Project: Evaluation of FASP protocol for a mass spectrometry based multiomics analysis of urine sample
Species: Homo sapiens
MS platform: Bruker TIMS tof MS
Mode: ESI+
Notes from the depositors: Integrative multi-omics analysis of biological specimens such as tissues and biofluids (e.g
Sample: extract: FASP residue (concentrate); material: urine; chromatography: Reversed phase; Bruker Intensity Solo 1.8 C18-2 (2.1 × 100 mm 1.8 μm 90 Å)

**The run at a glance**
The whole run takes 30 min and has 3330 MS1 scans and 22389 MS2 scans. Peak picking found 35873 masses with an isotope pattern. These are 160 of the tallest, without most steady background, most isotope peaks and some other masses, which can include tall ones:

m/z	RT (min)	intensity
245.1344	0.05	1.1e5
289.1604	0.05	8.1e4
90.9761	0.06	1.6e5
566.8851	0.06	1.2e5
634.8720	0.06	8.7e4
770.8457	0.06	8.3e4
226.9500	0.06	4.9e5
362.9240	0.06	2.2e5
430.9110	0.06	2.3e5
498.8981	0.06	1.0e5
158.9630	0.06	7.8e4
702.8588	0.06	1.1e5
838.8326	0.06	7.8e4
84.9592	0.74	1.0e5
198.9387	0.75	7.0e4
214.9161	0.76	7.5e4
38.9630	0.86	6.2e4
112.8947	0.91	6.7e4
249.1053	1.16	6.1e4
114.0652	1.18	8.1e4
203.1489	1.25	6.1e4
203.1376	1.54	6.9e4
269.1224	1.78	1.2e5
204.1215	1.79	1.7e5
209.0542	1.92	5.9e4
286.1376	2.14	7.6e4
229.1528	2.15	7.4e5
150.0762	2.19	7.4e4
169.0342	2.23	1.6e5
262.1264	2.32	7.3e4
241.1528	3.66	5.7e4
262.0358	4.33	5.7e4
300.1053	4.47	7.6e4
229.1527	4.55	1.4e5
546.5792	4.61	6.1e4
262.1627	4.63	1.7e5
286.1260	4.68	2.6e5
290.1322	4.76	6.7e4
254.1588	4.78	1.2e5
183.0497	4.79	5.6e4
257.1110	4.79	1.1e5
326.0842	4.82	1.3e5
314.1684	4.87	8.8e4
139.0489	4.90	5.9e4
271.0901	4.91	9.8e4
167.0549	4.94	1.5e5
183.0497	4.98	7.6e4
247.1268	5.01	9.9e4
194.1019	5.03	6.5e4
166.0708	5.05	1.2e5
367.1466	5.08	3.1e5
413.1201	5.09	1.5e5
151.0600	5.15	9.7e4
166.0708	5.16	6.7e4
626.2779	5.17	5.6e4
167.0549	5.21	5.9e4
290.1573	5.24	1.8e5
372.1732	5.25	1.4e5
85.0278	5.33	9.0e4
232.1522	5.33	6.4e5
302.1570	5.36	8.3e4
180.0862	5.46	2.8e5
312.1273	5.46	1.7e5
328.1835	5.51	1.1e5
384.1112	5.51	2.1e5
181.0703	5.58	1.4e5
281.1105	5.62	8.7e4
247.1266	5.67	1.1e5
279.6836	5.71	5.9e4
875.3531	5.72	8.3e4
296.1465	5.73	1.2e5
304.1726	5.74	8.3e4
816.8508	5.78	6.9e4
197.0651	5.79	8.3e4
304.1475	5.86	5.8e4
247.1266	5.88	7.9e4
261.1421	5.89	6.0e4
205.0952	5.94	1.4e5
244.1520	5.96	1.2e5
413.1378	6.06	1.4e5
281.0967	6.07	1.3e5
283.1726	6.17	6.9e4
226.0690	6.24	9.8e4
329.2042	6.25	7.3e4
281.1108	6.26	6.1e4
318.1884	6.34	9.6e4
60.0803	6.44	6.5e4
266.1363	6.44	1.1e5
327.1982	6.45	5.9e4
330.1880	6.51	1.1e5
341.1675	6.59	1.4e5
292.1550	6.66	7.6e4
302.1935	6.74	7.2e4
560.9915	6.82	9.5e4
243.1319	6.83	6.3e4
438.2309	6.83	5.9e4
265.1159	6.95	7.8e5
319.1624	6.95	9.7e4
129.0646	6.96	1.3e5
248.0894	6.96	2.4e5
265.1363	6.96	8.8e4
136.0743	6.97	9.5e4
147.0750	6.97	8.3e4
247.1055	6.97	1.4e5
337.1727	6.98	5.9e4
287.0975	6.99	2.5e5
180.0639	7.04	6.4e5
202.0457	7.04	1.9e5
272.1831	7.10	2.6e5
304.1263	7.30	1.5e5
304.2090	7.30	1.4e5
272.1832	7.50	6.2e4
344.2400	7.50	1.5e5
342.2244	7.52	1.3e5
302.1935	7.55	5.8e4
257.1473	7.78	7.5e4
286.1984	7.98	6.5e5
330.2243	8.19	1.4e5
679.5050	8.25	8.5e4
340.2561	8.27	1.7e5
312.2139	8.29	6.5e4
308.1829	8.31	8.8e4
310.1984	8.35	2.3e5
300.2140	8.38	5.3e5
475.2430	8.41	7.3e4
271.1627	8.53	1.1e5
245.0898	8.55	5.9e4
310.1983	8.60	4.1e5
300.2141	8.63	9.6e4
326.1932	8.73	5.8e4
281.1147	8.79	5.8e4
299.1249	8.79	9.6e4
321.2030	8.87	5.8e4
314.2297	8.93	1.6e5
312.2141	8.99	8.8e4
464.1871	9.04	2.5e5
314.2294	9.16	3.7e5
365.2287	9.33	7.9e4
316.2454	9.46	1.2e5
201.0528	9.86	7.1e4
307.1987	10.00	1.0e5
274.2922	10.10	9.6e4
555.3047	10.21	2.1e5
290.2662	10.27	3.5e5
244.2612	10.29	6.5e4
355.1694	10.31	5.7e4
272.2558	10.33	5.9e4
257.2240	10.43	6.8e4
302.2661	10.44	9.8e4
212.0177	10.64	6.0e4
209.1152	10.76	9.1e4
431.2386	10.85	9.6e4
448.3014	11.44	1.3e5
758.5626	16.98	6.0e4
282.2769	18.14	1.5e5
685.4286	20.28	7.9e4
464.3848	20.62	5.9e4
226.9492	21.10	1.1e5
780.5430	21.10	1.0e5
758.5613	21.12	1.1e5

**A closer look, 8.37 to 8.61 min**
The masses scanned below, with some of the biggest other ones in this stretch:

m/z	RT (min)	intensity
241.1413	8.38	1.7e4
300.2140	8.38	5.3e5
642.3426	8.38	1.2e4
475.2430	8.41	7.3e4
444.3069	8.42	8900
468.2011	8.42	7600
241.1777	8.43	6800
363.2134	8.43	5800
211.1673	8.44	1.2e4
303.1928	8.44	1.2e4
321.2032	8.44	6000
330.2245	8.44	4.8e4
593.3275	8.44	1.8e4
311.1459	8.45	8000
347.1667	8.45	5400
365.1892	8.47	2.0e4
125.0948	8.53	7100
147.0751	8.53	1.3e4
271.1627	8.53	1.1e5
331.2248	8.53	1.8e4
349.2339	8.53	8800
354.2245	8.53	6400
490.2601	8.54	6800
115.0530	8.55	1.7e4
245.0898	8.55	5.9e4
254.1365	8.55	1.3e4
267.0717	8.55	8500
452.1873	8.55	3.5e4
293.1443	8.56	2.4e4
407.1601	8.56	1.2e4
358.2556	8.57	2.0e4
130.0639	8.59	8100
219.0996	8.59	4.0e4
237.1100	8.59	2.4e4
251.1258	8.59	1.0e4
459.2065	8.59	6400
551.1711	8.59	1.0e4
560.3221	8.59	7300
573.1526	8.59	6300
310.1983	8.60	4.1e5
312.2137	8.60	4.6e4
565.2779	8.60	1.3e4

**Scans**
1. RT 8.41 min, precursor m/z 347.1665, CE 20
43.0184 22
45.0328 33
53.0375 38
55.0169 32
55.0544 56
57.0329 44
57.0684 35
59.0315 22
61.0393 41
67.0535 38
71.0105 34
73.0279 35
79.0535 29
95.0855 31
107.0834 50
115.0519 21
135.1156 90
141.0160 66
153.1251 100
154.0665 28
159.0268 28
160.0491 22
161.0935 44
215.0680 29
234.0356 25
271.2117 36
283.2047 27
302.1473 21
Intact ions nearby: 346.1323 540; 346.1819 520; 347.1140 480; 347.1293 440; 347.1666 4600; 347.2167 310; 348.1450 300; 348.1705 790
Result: Assigned ions: 135.1156 C10H15+, 73.0279 C3H5O2+, 67.0535 C5H7+, 57.0329 C3H5O+, 55.0544 C4H7+, 53.0375 C4H5+. Best ion formula, uncertain: C16H27O8+. Some main peaks are unassigned, so the spectrum may be mixed.

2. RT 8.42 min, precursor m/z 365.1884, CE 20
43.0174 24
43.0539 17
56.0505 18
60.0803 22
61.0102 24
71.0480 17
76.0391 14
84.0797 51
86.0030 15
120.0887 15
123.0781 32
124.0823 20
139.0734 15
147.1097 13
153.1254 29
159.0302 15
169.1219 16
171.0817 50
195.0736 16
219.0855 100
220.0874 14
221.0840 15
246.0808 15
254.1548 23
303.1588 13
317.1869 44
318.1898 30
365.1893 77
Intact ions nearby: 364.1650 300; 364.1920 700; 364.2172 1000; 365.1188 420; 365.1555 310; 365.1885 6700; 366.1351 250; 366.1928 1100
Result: Mass differences fit CH4S to 317.1869. Likely formula C16H32N2O3S2 ([M+H]+, ion C16H33N2O3S2+). This scan alone may not settle the call. (p = 0.72).
Possible structures for C16H32N2O3S2 [M+H]+ (probability):
CSCCC(CCCCC(=O)NCCCCC(N)C(=O)O)SC (in silico), p=13%
none of these, p=87%

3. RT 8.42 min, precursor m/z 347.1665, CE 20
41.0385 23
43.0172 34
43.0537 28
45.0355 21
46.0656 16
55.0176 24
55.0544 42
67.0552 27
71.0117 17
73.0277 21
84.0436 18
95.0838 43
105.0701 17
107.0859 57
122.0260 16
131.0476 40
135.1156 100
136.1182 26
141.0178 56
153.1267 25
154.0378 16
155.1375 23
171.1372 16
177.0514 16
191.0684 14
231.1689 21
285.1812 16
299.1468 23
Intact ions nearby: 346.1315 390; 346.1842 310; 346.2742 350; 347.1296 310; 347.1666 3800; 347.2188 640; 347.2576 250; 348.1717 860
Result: Mass differences fit C6H8O6 to 171.1372. Assigned ions: 141.0178 C6H5O4+, 135.1156 C10H15+. Best ion formula, uncertain: C16H27O8+. (p = 0.81)

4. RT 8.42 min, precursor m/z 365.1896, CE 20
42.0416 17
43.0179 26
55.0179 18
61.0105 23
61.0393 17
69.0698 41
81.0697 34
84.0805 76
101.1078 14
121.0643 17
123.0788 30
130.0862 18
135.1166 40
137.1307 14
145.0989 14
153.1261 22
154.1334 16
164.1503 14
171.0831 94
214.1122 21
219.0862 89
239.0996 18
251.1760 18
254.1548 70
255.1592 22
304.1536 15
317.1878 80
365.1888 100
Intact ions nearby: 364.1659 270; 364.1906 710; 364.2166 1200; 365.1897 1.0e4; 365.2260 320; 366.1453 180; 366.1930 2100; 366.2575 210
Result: Mass differences fit CH4S to 317.1878. Likely formula C16H32N2O3S2 ([M+H]+, ion C16H33N2O3S2+). This scan alone may not settle the call. (p = 0.72).
Possible structures for C16H32N2O3S2 [M+H]+ (probability):
CSCCC(CCCCC(=O)NCCCCC(N)C(=O)O)SC (in silico), p=13%
none of these, p=87%

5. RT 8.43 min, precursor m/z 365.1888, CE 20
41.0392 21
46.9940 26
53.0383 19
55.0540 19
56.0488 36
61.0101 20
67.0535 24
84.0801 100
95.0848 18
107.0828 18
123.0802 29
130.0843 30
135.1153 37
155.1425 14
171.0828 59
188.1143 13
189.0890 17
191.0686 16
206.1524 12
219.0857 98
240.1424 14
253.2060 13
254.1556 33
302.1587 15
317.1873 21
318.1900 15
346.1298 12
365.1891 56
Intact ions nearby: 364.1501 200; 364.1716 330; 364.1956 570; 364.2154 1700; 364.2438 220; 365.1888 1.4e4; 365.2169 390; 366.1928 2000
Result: Mass differences fit CH4S to 317.1873. Likely formula C16H32N2O3S2 ([M+H]+, ion C16H33N2O3S2+). This scan alone may not settle the call. (p = 0.72).
Possible structures for C16H32N2O3S2 [M+H]+ (probability):
CSCCC(CCCCC(=O)NCCCCC(N)C(=O)O)SC (in silico), p=13%
none of these, p=87%

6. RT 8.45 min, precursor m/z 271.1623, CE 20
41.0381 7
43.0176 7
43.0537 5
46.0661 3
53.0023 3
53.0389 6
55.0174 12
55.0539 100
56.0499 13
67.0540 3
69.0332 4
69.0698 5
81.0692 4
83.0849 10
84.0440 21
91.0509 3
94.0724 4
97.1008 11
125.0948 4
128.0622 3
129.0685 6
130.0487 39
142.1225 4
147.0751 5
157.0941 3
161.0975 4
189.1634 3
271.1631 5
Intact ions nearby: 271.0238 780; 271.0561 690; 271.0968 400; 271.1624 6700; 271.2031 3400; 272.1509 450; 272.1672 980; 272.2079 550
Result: Peaks explained: 130.0487 C5H8NO3+, 55.0539 C4H7+. A weak lead: FA 8:1 amide of glutamine, C13H22N2O4, [M+H]+. (p = 0.52)

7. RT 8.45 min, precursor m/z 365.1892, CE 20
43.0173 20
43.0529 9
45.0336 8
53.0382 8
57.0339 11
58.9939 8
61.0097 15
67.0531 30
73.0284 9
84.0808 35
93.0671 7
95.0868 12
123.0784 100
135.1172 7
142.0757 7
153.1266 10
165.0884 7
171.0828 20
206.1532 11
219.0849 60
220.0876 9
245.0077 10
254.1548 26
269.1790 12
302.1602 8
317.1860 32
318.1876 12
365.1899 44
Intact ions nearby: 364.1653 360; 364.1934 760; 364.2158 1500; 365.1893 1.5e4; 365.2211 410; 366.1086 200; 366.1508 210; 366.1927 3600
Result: Mass differences fit CH4S to 317.1860. Likely formula C16H32N2O3S2 ([M+H]+, ion C16H33N2O3S2+). This scan alone may not settle the call. (p = 0.72).
Possible structures for C16H32N2O3S2 [M+H]+ (probability):
CSCCC(CCCCC(=O)NCCCCC(N)C(=O)O)SC (in silico), p=13%
none of these, p=87%

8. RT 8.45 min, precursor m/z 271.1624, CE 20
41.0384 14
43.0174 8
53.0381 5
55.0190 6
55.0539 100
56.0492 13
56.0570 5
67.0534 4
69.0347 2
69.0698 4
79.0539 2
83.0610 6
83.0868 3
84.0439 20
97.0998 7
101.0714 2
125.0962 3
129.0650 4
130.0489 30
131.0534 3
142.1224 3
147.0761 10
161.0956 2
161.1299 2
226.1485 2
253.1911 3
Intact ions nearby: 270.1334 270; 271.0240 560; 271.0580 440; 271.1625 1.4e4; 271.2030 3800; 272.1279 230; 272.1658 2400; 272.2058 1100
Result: Peaks explained: 130.0489 C5H8NO3+, 55.0539 C4H7+. A weak lead: FA 8:1 amide of glutamine, C13H22N2O4, [M+H]+. (p = 0.54)

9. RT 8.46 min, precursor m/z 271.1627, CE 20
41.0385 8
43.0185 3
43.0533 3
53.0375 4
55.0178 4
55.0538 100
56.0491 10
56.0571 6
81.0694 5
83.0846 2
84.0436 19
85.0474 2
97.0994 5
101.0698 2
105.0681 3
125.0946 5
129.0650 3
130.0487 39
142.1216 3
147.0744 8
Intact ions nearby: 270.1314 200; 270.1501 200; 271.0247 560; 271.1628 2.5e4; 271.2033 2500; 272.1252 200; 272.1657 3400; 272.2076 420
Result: Assigned ions: 130.0487 C5H8NO3+, 84.0436 C4H6NO+, 55.0538 C4H7+. A weak lead: FA 8:1 amide of glutamine, C13H22N2O4, [M+H]+. (p = 0.53)

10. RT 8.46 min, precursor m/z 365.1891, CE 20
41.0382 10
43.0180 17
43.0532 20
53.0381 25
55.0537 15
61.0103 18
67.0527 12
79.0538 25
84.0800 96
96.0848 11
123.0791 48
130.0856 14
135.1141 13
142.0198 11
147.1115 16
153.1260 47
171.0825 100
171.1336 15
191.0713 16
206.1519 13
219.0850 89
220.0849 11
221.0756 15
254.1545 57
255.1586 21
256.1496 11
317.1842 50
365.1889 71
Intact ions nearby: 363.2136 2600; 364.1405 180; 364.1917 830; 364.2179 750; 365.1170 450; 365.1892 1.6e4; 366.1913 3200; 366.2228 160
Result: Likely formula C16H32N2O3S2 ([M+H]+, ion C16H33N2O3S2+). This scan alone may not settle the call. (p = 0.72).
Possible structures for C16H32N2O3S2 [M+H]+ (probability):
CSCCC(CCCCC(=O)NCCCCC(N)C(=O)O)SC (in silico), p=13%
none of these, p=87%

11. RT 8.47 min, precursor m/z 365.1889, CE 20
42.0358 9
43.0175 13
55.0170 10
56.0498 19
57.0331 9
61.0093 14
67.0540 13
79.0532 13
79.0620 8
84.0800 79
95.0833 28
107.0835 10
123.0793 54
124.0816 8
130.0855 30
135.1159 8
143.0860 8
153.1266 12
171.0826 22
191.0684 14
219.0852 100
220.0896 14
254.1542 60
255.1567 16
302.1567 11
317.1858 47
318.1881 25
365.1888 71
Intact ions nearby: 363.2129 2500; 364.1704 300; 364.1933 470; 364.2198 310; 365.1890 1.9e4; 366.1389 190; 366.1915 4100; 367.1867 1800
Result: Mass differences fit CH4S to 317.1858. Assigned ions: 219.0852 C10H19OS2+, 130.0855 C6H12NO2+, 123.0793 C8H11O+, 84.0800 C5H10N+. Likely formula C16H32N2O3S2 ([M+H]+, ion C16H33N2O3S2+). (p = 0.73).
Possible structures for C16H32N2O3S2 [M+H]+ (probability):
CSCCC(CCCCC(=O)NCCCCC(N)C(=O)O)SC (in silico), p=18%
none of these, p=82%

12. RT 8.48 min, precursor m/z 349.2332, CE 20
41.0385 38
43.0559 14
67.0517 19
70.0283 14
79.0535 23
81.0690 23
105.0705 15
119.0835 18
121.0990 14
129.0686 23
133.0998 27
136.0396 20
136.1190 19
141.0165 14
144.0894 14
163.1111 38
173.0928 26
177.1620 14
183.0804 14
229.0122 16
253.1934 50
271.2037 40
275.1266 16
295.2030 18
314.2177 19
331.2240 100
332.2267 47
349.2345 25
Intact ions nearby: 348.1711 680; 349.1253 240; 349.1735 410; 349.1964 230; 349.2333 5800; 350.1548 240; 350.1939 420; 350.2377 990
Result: Mass differences fit H2O to 331.2240, 3 H2O to 295.2030. Assigned ions: 331.2240 C21H31O3+, 271.2037 C19H27O+, 253.1934 C19H25+. Best ion formula, uncertain: C21H33O4+. (p = 0.53).
Possible structures for C21H32O4 [M+H]+ (probability):
CC(=O)C1(O)CCC2C3CCC4CC(O)CCC4(C)C3C(=O)CC21C, p=23%
none of these, p=77%

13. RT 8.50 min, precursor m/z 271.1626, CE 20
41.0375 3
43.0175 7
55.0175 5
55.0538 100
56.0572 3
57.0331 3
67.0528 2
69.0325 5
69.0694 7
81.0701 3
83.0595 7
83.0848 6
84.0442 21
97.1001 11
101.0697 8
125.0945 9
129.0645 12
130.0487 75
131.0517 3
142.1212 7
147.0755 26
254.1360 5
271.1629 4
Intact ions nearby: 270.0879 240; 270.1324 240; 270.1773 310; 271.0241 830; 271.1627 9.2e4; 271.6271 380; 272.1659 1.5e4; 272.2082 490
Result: Assigned ions: 130.0487 C5H8NO3+, 55.0538 C4H7+. C13H22N2O4, seen as [M+H]+: FA 8:1 amide of glutamine. Belongs to N-acyl amide.

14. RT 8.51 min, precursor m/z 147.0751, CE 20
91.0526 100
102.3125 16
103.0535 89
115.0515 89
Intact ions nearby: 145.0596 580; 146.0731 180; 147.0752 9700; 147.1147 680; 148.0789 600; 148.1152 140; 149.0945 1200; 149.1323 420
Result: Appears at about the same time as scan 13, whose fragments include this mass, so it may be a piece broken off in the ion source. From this scan alone: Best ion formula, uncertain: C5H11N2O3+. Some main peaks are unassigned, so the spectrum may be mixed.

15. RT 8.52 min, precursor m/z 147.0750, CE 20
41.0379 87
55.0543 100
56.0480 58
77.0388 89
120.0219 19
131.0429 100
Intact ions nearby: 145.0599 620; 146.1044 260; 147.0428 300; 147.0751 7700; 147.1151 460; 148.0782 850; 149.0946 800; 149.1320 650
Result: Appears at about the same time as scan 13, which has this ion among its fragments, so it may be a piece broken off in the ion source. From this scan alone: Assigned ions: 55.0543 C4H7+, 41.0379 C3H5+. Best ion formula, uncertain: C5H11N2O3+.

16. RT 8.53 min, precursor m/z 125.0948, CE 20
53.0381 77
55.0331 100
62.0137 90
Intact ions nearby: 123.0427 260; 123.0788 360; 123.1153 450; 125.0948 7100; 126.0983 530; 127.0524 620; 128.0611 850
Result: Best ion formula, uncertain: C8H13O+.

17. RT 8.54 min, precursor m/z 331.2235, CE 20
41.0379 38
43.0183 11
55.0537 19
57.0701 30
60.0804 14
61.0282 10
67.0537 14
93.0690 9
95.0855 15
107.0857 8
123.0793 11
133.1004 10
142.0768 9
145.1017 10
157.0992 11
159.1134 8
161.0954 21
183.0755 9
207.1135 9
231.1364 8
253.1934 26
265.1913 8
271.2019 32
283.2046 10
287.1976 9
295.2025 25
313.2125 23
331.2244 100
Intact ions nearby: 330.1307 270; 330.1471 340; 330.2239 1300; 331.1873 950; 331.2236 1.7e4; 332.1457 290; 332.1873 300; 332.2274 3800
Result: Mass differences fit 2 H2O to 295.2025. Fragment formulas: 57.0701 C4H9+, 41.0379 C3H5+. Likely formula C21H30O3 ([M+H]+, ion C21H31O3+). (p = 0.84).
Possible structures for C21H30O3 [M+H]+ (probability):
Trestolone acetate, CC(=O)OC1CCC2C3C(C)CC4=CC(=O)CCC4C3CCC12C, p=16%
16,17-Epoxypregnenolone, CC(=O)C12OC1CC1C3CC=C4CC(O)CCC4(C)C3CCC12C, p=7%
Bezisterim, C#CC1(O)CCC2C3C(O)C=C4CC(O)CCC4(C)C3CCC21C, p=6%
Dehydroepiandrosterone acetate, CC(=O)OC1CCC2(C)C(=CCC3C4CCC(=O)C4(C)CCC32)C1, p=6%
none of these, p=65%

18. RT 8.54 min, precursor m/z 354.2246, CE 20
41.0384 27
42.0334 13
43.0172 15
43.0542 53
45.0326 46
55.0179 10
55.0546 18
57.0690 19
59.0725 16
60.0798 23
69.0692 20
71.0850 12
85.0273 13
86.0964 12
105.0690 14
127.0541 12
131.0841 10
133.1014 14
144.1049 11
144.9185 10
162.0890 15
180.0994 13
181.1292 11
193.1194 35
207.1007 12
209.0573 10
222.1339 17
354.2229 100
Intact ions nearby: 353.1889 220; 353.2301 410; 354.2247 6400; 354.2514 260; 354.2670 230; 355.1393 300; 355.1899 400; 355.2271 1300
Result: Best ion formula, uncertain: C19H32NO5+. This scan alone may not settle the call. (p = 0.69)

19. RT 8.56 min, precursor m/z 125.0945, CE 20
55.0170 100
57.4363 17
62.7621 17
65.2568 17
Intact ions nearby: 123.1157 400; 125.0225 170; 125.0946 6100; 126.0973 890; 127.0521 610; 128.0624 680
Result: Best ion formula, uncertain: C8H13O+. This scan alone may not settle the call. (p = 0.88)

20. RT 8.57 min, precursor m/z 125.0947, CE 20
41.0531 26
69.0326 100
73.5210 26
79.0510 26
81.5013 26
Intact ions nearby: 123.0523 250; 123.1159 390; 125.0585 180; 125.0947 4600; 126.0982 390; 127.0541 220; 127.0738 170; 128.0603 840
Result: Mass differences fit C4H8 to 69.0326. Best ion formula, uncertain: C8H13O+. Some main peaks are unassigned, so the spectrum may be mixed.

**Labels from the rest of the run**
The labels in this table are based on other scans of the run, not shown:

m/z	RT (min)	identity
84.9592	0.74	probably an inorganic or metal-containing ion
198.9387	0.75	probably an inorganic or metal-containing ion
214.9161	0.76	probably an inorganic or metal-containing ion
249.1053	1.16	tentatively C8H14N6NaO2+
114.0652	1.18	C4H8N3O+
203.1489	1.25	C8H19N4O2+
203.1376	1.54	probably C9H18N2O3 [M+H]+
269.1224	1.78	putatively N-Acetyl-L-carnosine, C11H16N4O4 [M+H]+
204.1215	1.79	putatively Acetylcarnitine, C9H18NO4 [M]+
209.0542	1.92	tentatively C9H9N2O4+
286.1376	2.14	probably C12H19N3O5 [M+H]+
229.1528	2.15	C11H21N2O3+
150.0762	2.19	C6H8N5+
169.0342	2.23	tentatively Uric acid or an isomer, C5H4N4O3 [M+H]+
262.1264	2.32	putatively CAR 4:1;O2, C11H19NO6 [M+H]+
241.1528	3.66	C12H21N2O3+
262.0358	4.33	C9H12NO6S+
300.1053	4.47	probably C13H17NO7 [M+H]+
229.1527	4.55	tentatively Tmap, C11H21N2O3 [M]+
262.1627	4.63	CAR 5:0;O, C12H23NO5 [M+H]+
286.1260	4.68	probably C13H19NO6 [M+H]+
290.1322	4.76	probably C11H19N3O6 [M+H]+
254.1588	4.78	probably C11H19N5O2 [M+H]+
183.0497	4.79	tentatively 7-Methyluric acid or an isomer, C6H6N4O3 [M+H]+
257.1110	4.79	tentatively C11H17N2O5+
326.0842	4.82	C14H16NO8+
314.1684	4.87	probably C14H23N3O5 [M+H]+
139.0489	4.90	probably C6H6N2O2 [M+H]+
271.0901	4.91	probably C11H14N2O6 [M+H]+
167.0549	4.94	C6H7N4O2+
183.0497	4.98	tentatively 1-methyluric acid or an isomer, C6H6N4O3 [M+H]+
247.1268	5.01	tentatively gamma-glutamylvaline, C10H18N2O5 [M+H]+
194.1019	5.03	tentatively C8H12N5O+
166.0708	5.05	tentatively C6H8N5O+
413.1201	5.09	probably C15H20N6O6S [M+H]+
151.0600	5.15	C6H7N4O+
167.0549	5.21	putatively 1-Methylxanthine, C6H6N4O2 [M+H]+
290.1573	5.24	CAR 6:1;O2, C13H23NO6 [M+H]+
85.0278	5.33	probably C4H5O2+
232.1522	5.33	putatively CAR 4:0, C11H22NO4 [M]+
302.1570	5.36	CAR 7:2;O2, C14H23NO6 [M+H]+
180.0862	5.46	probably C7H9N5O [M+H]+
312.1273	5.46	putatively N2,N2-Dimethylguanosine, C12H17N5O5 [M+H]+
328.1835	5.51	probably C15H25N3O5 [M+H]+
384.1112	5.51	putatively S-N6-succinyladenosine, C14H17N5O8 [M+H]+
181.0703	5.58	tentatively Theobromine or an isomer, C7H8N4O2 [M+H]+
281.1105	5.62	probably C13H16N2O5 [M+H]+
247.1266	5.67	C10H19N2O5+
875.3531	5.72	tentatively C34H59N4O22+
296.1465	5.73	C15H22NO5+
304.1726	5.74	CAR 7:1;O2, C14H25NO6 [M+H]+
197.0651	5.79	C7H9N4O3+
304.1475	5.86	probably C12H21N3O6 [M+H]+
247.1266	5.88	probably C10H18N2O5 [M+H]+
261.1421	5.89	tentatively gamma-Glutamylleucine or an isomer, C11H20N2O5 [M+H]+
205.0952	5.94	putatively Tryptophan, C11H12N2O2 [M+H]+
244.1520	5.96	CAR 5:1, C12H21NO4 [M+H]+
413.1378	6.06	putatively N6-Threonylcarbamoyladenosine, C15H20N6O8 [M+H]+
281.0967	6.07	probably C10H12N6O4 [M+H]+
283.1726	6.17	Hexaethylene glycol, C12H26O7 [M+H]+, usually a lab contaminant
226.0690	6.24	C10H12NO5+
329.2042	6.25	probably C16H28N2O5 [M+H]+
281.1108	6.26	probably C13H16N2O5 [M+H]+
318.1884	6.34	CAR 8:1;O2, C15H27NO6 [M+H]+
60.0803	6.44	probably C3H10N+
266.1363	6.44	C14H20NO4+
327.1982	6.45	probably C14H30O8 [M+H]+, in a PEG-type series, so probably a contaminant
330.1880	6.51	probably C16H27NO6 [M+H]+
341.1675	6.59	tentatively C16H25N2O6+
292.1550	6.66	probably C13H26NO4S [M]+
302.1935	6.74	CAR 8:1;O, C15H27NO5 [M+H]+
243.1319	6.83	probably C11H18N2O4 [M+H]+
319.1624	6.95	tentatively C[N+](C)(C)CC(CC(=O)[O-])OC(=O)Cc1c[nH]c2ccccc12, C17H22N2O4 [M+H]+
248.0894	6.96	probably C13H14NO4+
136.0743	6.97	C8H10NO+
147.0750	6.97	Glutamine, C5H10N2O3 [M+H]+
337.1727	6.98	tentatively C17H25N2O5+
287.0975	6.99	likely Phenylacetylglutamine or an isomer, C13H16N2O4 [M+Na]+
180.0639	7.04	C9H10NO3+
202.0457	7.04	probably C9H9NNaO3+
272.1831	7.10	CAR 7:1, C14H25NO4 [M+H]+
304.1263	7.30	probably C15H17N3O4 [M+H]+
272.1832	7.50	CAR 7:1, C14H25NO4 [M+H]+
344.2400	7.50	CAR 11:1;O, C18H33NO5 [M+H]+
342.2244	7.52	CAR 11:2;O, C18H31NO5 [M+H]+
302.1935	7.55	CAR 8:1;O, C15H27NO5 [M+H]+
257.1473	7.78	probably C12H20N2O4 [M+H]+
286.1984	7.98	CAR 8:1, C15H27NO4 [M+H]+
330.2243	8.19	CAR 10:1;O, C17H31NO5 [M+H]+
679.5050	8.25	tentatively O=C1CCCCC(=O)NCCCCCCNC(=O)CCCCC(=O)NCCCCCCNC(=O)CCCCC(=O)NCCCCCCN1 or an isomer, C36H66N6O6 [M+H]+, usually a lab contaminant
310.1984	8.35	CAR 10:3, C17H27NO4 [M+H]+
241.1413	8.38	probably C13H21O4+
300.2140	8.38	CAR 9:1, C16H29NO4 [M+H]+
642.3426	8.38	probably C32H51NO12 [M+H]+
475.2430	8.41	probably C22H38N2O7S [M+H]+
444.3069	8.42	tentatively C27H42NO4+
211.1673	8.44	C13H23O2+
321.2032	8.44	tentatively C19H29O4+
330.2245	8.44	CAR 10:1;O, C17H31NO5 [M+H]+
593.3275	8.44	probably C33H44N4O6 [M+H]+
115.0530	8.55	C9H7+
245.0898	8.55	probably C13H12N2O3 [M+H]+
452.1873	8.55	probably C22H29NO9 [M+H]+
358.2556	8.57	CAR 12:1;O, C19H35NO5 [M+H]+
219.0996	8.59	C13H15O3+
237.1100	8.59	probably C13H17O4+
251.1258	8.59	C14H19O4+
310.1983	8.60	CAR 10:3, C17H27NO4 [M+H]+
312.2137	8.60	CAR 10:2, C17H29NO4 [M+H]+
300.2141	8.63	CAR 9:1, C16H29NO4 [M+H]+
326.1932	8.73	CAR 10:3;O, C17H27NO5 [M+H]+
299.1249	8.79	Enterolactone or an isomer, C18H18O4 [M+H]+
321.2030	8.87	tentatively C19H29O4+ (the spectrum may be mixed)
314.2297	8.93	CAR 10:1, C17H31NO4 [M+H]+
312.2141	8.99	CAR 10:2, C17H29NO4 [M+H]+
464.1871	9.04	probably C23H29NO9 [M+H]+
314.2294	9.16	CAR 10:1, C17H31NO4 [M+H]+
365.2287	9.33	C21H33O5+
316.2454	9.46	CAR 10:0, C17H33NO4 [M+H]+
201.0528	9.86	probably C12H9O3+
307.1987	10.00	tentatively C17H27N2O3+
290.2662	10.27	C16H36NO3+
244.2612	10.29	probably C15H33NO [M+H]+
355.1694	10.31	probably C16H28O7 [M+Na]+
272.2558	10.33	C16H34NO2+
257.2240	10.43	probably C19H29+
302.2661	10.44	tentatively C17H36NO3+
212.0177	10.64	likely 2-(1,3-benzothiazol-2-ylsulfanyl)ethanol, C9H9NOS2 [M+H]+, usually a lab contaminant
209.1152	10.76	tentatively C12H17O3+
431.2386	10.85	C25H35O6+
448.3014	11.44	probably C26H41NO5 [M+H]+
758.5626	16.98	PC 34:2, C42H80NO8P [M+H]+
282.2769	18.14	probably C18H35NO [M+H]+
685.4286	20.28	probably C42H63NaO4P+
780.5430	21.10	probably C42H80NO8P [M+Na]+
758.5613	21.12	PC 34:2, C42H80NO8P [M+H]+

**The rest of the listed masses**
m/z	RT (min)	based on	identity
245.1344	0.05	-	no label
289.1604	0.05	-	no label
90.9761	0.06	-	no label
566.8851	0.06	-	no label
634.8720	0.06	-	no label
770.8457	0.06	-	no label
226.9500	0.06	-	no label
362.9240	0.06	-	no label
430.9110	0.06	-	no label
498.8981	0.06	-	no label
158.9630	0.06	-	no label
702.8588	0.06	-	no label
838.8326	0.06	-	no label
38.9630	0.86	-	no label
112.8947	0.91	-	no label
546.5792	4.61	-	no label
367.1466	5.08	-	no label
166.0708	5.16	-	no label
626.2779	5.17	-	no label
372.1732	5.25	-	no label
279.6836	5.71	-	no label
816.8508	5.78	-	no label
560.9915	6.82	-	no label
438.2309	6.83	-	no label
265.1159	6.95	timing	probably [M+H]+ of the molecule that gives 287.0975 (likely Phenylacetylglutamine or an isomer)
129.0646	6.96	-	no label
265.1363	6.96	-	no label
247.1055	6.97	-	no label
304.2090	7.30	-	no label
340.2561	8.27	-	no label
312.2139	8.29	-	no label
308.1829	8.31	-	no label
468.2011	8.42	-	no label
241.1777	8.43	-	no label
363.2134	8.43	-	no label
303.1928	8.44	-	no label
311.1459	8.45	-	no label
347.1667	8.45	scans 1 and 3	tentatively C16H27O8+ (the spectrum may be mixed)
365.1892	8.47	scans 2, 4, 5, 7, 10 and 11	probably C16H32N2O3S2 [M+H]+
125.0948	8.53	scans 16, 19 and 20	tentatively C8H13O+
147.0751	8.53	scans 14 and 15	tentatively C5H11N2O3+ (the spectrum may be mixed)
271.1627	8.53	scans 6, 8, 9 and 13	putatively FA 8:1 amide of glutamine, C13H22N2O4 [M+H]+
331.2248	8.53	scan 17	probably C21H30O3 [M+H]+
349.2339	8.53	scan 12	tentatively C21H33O4+
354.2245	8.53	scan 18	tentatively C19H32NO5+
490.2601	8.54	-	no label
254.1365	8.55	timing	probably [M+H-NH3]+ of the molecule that gives 271.1627 (putatively FA 8:1 amide of glutamine)
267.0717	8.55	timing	probably [M+Na]+ of the molecule that gives 245.0898 (C13H12N2O3)
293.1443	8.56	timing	probably [M+Na]+ of the molecule that gives 271.1627 (putatively FA 8:1 amide of glutamine)
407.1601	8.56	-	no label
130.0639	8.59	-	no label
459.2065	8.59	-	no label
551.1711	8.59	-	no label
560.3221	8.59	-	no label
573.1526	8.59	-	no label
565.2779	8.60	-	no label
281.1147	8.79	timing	probably [M+H-H2O]+ of the molecule that gives 299.1249 (Enterolactone or an isomer)
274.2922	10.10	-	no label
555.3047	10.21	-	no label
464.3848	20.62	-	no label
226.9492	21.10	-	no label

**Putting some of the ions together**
- At 6.99 min, 2 masses probably come from one molecule, likely Phenylacetylglutamine or an isomer (C13H16N2O4): 287.0975 [M+Na]+ and 265.1159 [M+H]+.
- At 8.53 min, 3 masses probably come from one molecule, putatively FA 8:1 amide of glutamine (C13H22N2O4): 271.1627 [M+H]+, 293.1443 [M+Na]+ and 254.1365 [M+H-NH3]+.
- At 8.55 min, 2 masses probably come from one molecule, C13H12N2O3: 245.0898 [M+H]+ and 267.0717 [M+Na]+.
- At 8.79 min, 2 masses probably come from one molecule, Enterolactone or an isomer (C18H18O4): 299.1249 [M+H]+ and 281.1147 [M+H-H2O]+.